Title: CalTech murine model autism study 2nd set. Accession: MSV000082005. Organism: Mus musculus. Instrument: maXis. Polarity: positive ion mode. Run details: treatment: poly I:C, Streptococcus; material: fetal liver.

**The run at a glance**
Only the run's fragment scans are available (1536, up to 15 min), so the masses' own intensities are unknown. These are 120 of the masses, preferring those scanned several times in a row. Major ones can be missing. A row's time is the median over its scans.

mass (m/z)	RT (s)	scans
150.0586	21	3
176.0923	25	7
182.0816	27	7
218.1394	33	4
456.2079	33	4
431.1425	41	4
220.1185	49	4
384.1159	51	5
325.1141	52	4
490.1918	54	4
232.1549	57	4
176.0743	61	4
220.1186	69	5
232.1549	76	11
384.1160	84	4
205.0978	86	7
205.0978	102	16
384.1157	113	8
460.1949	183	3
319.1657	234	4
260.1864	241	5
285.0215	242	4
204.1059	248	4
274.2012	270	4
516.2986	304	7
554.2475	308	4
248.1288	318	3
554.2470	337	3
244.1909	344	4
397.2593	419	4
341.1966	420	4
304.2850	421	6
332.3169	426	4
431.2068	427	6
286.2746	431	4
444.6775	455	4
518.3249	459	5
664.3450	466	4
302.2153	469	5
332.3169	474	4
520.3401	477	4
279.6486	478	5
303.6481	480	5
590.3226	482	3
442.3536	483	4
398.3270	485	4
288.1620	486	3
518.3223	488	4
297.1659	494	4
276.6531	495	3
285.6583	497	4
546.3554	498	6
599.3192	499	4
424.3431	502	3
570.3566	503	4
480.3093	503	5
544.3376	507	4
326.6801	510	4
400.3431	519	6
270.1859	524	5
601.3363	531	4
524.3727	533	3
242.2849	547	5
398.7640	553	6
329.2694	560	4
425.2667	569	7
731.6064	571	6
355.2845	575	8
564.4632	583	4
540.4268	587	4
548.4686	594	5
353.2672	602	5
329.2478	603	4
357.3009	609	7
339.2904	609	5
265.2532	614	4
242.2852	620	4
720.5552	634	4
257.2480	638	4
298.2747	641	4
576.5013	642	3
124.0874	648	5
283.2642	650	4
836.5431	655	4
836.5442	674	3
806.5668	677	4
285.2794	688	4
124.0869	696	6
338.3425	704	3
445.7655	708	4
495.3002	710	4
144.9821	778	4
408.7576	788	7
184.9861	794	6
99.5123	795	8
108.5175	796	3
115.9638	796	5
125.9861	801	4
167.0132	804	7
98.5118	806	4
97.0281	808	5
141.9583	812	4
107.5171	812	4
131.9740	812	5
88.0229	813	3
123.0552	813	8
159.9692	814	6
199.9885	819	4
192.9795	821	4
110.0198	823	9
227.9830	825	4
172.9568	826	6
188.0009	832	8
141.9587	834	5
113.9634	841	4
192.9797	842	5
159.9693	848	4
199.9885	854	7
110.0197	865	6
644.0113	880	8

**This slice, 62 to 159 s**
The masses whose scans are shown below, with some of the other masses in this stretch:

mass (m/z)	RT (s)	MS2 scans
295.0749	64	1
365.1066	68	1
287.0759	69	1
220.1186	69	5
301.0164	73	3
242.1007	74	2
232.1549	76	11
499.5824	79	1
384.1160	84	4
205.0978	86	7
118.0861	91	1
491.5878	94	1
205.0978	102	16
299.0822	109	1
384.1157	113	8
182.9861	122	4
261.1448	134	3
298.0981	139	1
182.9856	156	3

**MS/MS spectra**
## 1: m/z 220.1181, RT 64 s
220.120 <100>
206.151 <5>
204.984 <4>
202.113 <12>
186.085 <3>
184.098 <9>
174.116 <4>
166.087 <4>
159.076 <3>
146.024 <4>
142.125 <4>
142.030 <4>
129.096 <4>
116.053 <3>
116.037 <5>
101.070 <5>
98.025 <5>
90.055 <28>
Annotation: Fragments with one fitting formula: 159.076 C6H11N2O3+, 101.070 C4H9N2O+, 90.055 C3H8NO2+. No formula scored well. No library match.

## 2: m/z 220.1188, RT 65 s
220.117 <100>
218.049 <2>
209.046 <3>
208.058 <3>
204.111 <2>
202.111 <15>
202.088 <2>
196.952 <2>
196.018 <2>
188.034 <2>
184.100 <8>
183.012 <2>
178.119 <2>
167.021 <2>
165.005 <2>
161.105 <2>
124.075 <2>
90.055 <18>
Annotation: [M+H]+ of C9H17NO5; a weak lead is pantothenic acid, CC(C)(CO)C(O)C(=O)NCCC(=O)O or something close to it.

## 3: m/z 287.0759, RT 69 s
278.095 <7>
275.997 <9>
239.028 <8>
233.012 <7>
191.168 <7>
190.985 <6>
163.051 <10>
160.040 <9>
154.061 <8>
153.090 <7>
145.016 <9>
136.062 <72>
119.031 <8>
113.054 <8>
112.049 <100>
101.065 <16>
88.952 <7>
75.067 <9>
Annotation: Tentative composition C11H12N4NaO4+. This ion alone may not settle the call.

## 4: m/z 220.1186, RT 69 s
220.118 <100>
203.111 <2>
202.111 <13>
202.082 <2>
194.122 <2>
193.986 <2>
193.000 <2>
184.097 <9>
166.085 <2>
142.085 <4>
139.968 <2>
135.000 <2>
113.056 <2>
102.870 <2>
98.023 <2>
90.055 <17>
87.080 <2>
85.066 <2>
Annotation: Tentatively pantothenic acid, CC(C)(CO)C(O)C(=O)NCCC(=O)O (C9H17NO5, [M+H]+).
Structure candidates for C9H17NO5 [M+H]+, most likely first:
- 0.56 pantothenic acid, CC(C)(CO)C(O)C(=O)NCCC(=O)O
- 0.44 none of these
Fragment ions:
- m/z 85.066 C5H9O+
- m/z 87.080 C5H11O+
- m/z 90.055 C3H8NO2+
- m/z 98.023 C4H4NO2+
- m/z 142.085 C7H12NO2+ (loss of C2H6O3)
- m/z 166.085 C9H12NO2+ (loss of 3 H2O)
- m/z 184.097 C9H14NO3+ (loss of 2 H2O)
- m/z 220.118 precursor

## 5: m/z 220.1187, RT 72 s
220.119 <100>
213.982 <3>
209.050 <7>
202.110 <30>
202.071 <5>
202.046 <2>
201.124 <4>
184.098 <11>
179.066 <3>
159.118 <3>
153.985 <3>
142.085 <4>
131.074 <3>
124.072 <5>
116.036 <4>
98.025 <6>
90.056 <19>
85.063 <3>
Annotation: Composition C9H18NO5+; not identified further. This scan alone may not settle the call.

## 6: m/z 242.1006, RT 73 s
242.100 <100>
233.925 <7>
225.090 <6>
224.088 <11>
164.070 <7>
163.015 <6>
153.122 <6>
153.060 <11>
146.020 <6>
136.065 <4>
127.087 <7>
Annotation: Comes out with scan 2, and the two masses fit one molecule, C9H17NO5, as [M+H]+ there and [M+Na]+ here. So this ion is probably C9H17NNaO5+.

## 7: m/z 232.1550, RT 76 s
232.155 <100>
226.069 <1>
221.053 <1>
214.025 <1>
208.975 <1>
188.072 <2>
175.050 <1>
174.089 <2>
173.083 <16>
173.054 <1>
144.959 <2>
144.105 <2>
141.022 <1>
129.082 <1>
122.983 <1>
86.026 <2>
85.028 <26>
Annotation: Composition C11H22NO4+; not identified further. Class: Fatty Acyls. This scan alone may not settle the call.
Fragment ions:
- m/z 85.028 C4H5O2+
- m/z 232.155 precursor

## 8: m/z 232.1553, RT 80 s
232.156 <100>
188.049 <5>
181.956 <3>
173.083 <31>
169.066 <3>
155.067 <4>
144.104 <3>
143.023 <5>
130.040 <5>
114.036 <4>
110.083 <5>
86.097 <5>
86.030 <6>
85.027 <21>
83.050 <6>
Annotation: Composition C11H22NO4+; not identified further. This scan alone may not settle the call.

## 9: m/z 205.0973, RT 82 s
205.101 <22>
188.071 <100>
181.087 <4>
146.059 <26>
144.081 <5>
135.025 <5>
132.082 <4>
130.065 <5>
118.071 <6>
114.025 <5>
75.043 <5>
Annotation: Likely 2-(1H-indol-3-ylmethylamino)acetic acid, O=C(O)CNCc1c[nH]c2ccccc12 (C11H12N2O2, [M+H]+).
Structure candidates for C11H12N2O2 [M+H]+, most likely first:
- 0.71 2-(1H-indol-3-ylmethylamino)acetic acid, O=C(O)CNCc1c[nH]c2ccccc12
- 0.10 Tryptophan, NC(Cc1c[nH]c2ccccc12)C(=O)O
- 0.19 none of these
Fragment ions:
- m/z 75.043 C3H7O2+
- m/z 130.065 C9H8N+ indolylmethyl (quinolinium)
- m/z 132.082 C9H10N+ (loss of C2H3NO2)
- m/z 144.081 C10H10N+ (loss of CH3NO2)
- m/z 188.071 C11H10NO2+ (loss of NH3)

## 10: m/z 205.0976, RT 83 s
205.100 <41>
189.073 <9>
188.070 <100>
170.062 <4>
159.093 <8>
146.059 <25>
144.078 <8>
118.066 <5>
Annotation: Tentatively 2-(1H-indol-3-ylmethylamino)acetic acid, O=C(O)CNCc1c[nH]c2ccccc12 (C11H12N2O2, [M+H]+). This scan alone may not settle the call.
Structure candidates for C11H12N2O2 [M+H]+, most likely first:
- 0.66 2-(1H-indol-3-ylmethylamino)acetic acid, O=C(O)CNCc1c[nH]c2ccccc12
- 0.09 Tryptophan, NC(Cc1c[nH]c2ccccc12)C(=O)O
- 0.25 none of these
Fragment ions:
- m/z 118.066 C8H8N+ (loss of C3H5NO2)
- m/z 146.059 C9H8NO+ (loss of C2H5NO)
- m/z 188.070 C11H10NO2+ (loss of NH3)

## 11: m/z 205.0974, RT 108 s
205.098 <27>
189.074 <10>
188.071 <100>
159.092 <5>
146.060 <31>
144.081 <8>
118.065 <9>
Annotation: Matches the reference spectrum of Tryptophan. Formula C11H12N2O2, ion [M+H]+, structure NC(Cc1c[nH]c2ccccc12)C(=O)O. Alternative with the same formula: O=C(O)CNCc1c[nH]c2ccccc12. Compound class: Organoheterocyclic compounds / Indoles and derivatives.
Fragment ions:
- m/z 118.065 C8H8N+ (loss of C3H5NO2)
- m/z 144.081 C10H10N+ (loss of CH3NO2)
- m/z 146.060 C9H8NO+ (loss of C2H5NO)
- m/z 159.092 C10H11N2+ (loss of CH2O2)
- m/z 188.071 C11H10NO2+ (loss of NH3)
- m/z 205.098 precursor

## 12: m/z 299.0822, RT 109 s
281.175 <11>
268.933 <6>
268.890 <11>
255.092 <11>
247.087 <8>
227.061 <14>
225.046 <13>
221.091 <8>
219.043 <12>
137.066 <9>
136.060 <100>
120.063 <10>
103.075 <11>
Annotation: Precursor loses CO2 to 255.092. Tentative formulas, best first: C11H15N4O4S+ 0.27. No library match.

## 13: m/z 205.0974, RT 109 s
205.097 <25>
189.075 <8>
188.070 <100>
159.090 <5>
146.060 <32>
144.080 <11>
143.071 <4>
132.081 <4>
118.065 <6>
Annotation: C11H12N2O2, seen as [M+H]+. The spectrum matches Tryptophan, NC(Cc1c[nH]c2ccccc12)C(=O)O (MSI level 2). Could also be O=C(O)CNCc1c[nH]c2ccccc12. Belongs to Organoheterocyclic compounds / Indoles and derivatives.
Fragment ions:
- m/z 118.065 C8H8N+ (loss of C3H5NO2)
- m/z 132.081 C9H10N+ (loss of C2H3NO2)
- m/z 144.080 C10H10N+ (loss of CH3NO2)
- m/z 146.060 C9H8NO+ (loss of C2H5NO)
- m/z 188.070 C11H10NO2+ (loss of NH3)
- m/z 205.097 precursor

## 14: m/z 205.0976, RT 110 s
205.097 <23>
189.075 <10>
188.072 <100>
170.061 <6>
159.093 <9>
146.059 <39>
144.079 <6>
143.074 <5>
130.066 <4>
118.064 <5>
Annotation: Neutral formula C11H12N2O2 ([M+H]+); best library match Tryptophan, SMILES NC(Cc1c[nH]c2ccccc12)C(=O)O. Ambiguous: O=C(O)CNCc1c[nH]c2ccccc12 fits too. Class: Organoheterocyclic compounds / Indoles and derivatives.
Fragment ions:
- m/z 118.064 C8H8N+ (loss of C3H5NO2)
- m/z 146.059 C9H8NO+ (loss of C2H5NO)
- m/z 205.097 precursor

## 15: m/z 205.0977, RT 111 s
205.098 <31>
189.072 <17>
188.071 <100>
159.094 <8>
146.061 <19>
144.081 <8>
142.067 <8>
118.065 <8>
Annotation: [M+H]+, C11H12N2O2, NC(Cc1c[nH]c2ccccc12)C(=O)O, Tryptophan [level 2] Alternative with the same formula: O=C(O)CNCc1c[nH]c2ccccc12. (Indoles and derivatives).
Fragment ions:
- m/z 118.065 C8H8N+ (loss of C3H5NO2)
- m/z 144.081 C10H10N+ (loss of CH3NO2)
- m/z 146.061 C9H8NO+ (loss of C2H5NO)
- m/z 188.071 C11H10NO2+ (loss of NH3)
- m/z 205.098 precursor

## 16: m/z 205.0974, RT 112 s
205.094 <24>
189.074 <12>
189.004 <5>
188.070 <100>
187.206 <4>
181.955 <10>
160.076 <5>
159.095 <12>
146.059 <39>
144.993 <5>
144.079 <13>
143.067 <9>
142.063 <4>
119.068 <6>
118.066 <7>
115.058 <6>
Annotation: Likely Tryptophan, NC(Cc1c[nH]c2ccccc12)C(=O)O (C11H12N2O2, [M+H]+). Class: Indoles and derivatives. This scan alone may not settle the call.
Structure candidates for C11H12N2O2 [M+H]+, most likely first:
- 0.72 Tryptophan, NC(Cc1c[nH]c2ccccc12)C(=O)O
- 0.28 none of these
Fragment ions:
- m/z 118.066 C8H8N+ (loss of C3H5NO2)
- m/z 146.059 C9H8NO+ (loss of C2H5NO)
- m/z 160.076 C10H10NO+ (loss of CH3NO)
- m/z 188.070 C11H10NO2+ (loss of NH3)
- m/z 205.094 precursor

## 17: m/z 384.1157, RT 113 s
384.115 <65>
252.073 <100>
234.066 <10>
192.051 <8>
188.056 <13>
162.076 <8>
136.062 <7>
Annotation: [M+H]+ of S-N6-succinyladenosine (C14H17N5O8); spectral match. O=C(O)CC(Nc1ncnc2c1ncn2C1OC(CO)C(O)C1O)C(=O)O No standard was run, so an isomer is possible. Belongs to Nucleosides, nucleotides, and analogues > Purine nucleosides.
Fragment ions:
- m/z 136.062 C5H6N5+ protonated adenine
- m/z 252.073 C9H10N5O4+
- m/z 384.115 precursor

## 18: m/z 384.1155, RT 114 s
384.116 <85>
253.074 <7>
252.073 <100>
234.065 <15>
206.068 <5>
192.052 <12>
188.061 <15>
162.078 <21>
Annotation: [M+H]+ of S-N6-succinyladenosine (C14H17N5O8); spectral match. O=C(O)CC(Nc1ncnc2c1ncn2C1OC(CO)C(O)C1O)C(=O)O. Belongs to Nucleosides, nucleotides, and analogues / Purine nucleosides.
Fragment ions:
- m/z 162.078 C7H8N5+
- m/z 192.052 C7H6N5O2+
- m/z 252.073 C9H10N5O4+
- m/z 384.116 precursor

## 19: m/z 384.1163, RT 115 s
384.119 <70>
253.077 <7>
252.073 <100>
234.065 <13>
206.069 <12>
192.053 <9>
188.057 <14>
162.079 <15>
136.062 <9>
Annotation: S-N6-succinyladenosine, C14H17N5O8, [M+H]+, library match (level 2). SMILES O=C(O)CC(Nc1ncnc2c1ncn2C1OC(CO)C(O)C1O)C(=O)O Stereochemistry is not determined. Compound class: Nucleosides, nucleotides, and analogues / Purine nucleosides.
Fragment ions:
- m/z 136.062 C5H6N5+ protonated adenine
- m/z 162.079 C9H10N2O+•
- m/z 188.057 C8H6N5O+
- m/z 206.069 C10H10N2O3+•
- m/z 234.065 C11H10N2O4+•
- m/z 252.073 C9H10N5O4+
- m/z 384.119 precursor

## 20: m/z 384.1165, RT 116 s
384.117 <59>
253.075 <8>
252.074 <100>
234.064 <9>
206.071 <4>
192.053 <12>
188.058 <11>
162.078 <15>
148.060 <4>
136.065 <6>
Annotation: S-N6-succinyladenosine, C14H17N5O8, [M+H]+, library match (level 2). SMILES C(C(=O)O)C(Nc1ncnc2c1ncn2C1OC(CO)C(O)C1O)C(=O)O. Class: Nucleosides, nucleotides, and analogues > Purine nucleosides.
Fragment ions:
- m/z 148.060 C5H10NO4+
- m/z 162.078 C7H8N5+
- m/z 188.058 C10H8N2O2+•
- m/z 192.053 C9H8N2O3+•
- m/z 206.071 C13H8N3+
- m/z 384.117 precursor

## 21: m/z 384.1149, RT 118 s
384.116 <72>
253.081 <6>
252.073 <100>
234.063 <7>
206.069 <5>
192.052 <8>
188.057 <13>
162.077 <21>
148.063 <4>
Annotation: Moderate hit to S-N6-succinyladenosine, O=C(O)CC(Nc1ncnc2c1ncn2C1OC(CO)C(O)C1O)C(=O)O; C14H17N5O8 as [M+H]+. The formula is firmer than the structure. (Purine nucleosides).
Fragment ions:
- m/z 162.077 C7H8N5+
- m/z 188.057 C8H6N5O+
- m/z 192.052 C7H6N5O2+
- m/z 252.073 C9H10N5O4+
- m/z 384.116 precursor

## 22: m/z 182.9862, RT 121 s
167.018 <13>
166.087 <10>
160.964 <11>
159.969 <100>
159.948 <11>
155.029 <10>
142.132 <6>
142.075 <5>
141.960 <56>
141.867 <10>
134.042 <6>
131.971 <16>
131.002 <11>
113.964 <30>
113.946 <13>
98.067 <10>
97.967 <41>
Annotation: Likely inorganic or metal-containing ion.

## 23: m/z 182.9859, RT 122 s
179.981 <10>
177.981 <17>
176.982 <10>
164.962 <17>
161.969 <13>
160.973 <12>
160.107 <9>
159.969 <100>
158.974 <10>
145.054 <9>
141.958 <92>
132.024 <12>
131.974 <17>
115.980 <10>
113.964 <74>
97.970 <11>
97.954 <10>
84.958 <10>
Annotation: Likely inorganic or metal-containing ion.

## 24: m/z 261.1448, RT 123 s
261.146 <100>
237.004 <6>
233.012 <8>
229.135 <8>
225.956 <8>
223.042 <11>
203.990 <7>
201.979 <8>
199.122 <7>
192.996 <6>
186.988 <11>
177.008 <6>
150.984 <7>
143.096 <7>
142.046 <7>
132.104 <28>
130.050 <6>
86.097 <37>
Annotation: [M+H]+ of C11H20N2O5; a weak lead is gamma-Glutamylleucine, CC(C)CC(NC(=O)CCC(N)C(=O)O)C(=O)O or something close to it.

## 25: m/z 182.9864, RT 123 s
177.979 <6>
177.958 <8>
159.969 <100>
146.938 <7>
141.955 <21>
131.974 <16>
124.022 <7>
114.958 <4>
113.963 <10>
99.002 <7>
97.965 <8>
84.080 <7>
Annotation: Likely inorganic or metal-containing ion.

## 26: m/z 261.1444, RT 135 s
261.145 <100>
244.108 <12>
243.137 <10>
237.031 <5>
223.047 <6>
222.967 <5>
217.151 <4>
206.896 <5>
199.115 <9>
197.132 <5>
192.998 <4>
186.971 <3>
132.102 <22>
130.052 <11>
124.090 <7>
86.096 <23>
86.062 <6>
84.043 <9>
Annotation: Likely formula C11H20N2O5 ([M+H]+, ion C11H21N2O5+).

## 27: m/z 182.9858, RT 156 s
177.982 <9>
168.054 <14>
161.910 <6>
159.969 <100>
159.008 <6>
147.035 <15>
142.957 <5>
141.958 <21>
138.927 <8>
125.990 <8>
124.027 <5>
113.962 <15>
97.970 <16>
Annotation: Likely inorganic or metal-containing ion.

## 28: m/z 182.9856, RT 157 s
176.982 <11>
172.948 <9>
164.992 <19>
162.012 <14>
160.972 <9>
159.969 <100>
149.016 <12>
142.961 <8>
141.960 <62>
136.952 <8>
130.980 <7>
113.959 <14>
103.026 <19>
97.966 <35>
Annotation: Likely inorganic or metal-containing ion.

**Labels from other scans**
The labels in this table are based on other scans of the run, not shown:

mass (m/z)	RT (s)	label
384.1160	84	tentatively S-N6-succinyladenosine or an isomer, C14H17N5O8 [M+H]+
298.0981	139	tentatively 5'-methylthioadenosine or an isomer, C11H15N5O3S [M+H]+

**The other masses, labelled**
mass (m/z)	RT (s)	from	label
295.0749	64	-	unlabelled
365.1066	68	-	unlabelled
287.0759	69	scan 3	tentatively C11H12N4NaO4+
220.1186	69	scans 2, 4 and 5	tentatively pantothenic acid or an isomer, C9H17NO5 [M+H]+
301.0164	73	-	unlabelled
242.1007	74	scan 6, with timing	probably [M+Na]+ of the molecule that gives 220.1186 (tentatively pantothenic acid or an isomer)
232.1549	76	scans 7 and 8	probably C11H22NO4+
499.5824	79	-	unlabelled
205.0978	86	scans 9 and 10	likely 2-(1H-indol-3-ylmethylamino)acetic acid, C11H12N2O2 [M+H]+
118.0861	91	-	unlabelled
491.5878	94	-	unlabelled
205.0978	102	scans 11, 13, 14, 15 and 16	putatively Tryptophan or an isomer, C11H12N2O2 [M+H]+
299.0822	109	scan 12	unlabelled
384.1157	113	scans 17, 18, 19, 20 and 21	putatively S-N6-succinyladenosine, C14H17N5O8 [M+H]+
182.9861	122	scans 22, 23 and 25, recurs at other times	probably an inorganic or metal-containing ion (perhaps background, or a peak's tail)
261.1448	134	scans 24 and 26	tentatively gamma-Glutamylleucine or an isomer, C11H20N2O5 [M+H]+
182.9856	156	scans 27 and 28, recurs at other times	probably an inorganic or metal-containing ion (perhaps background, or a peak's tail)

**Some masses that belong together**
- At 69 s, 2 masses probably come from one molecule, tentatively pantothenic acid or an isomer (C9H17NO5): 220.1186 [M+H]+ and 242.1007 [M+Na]+.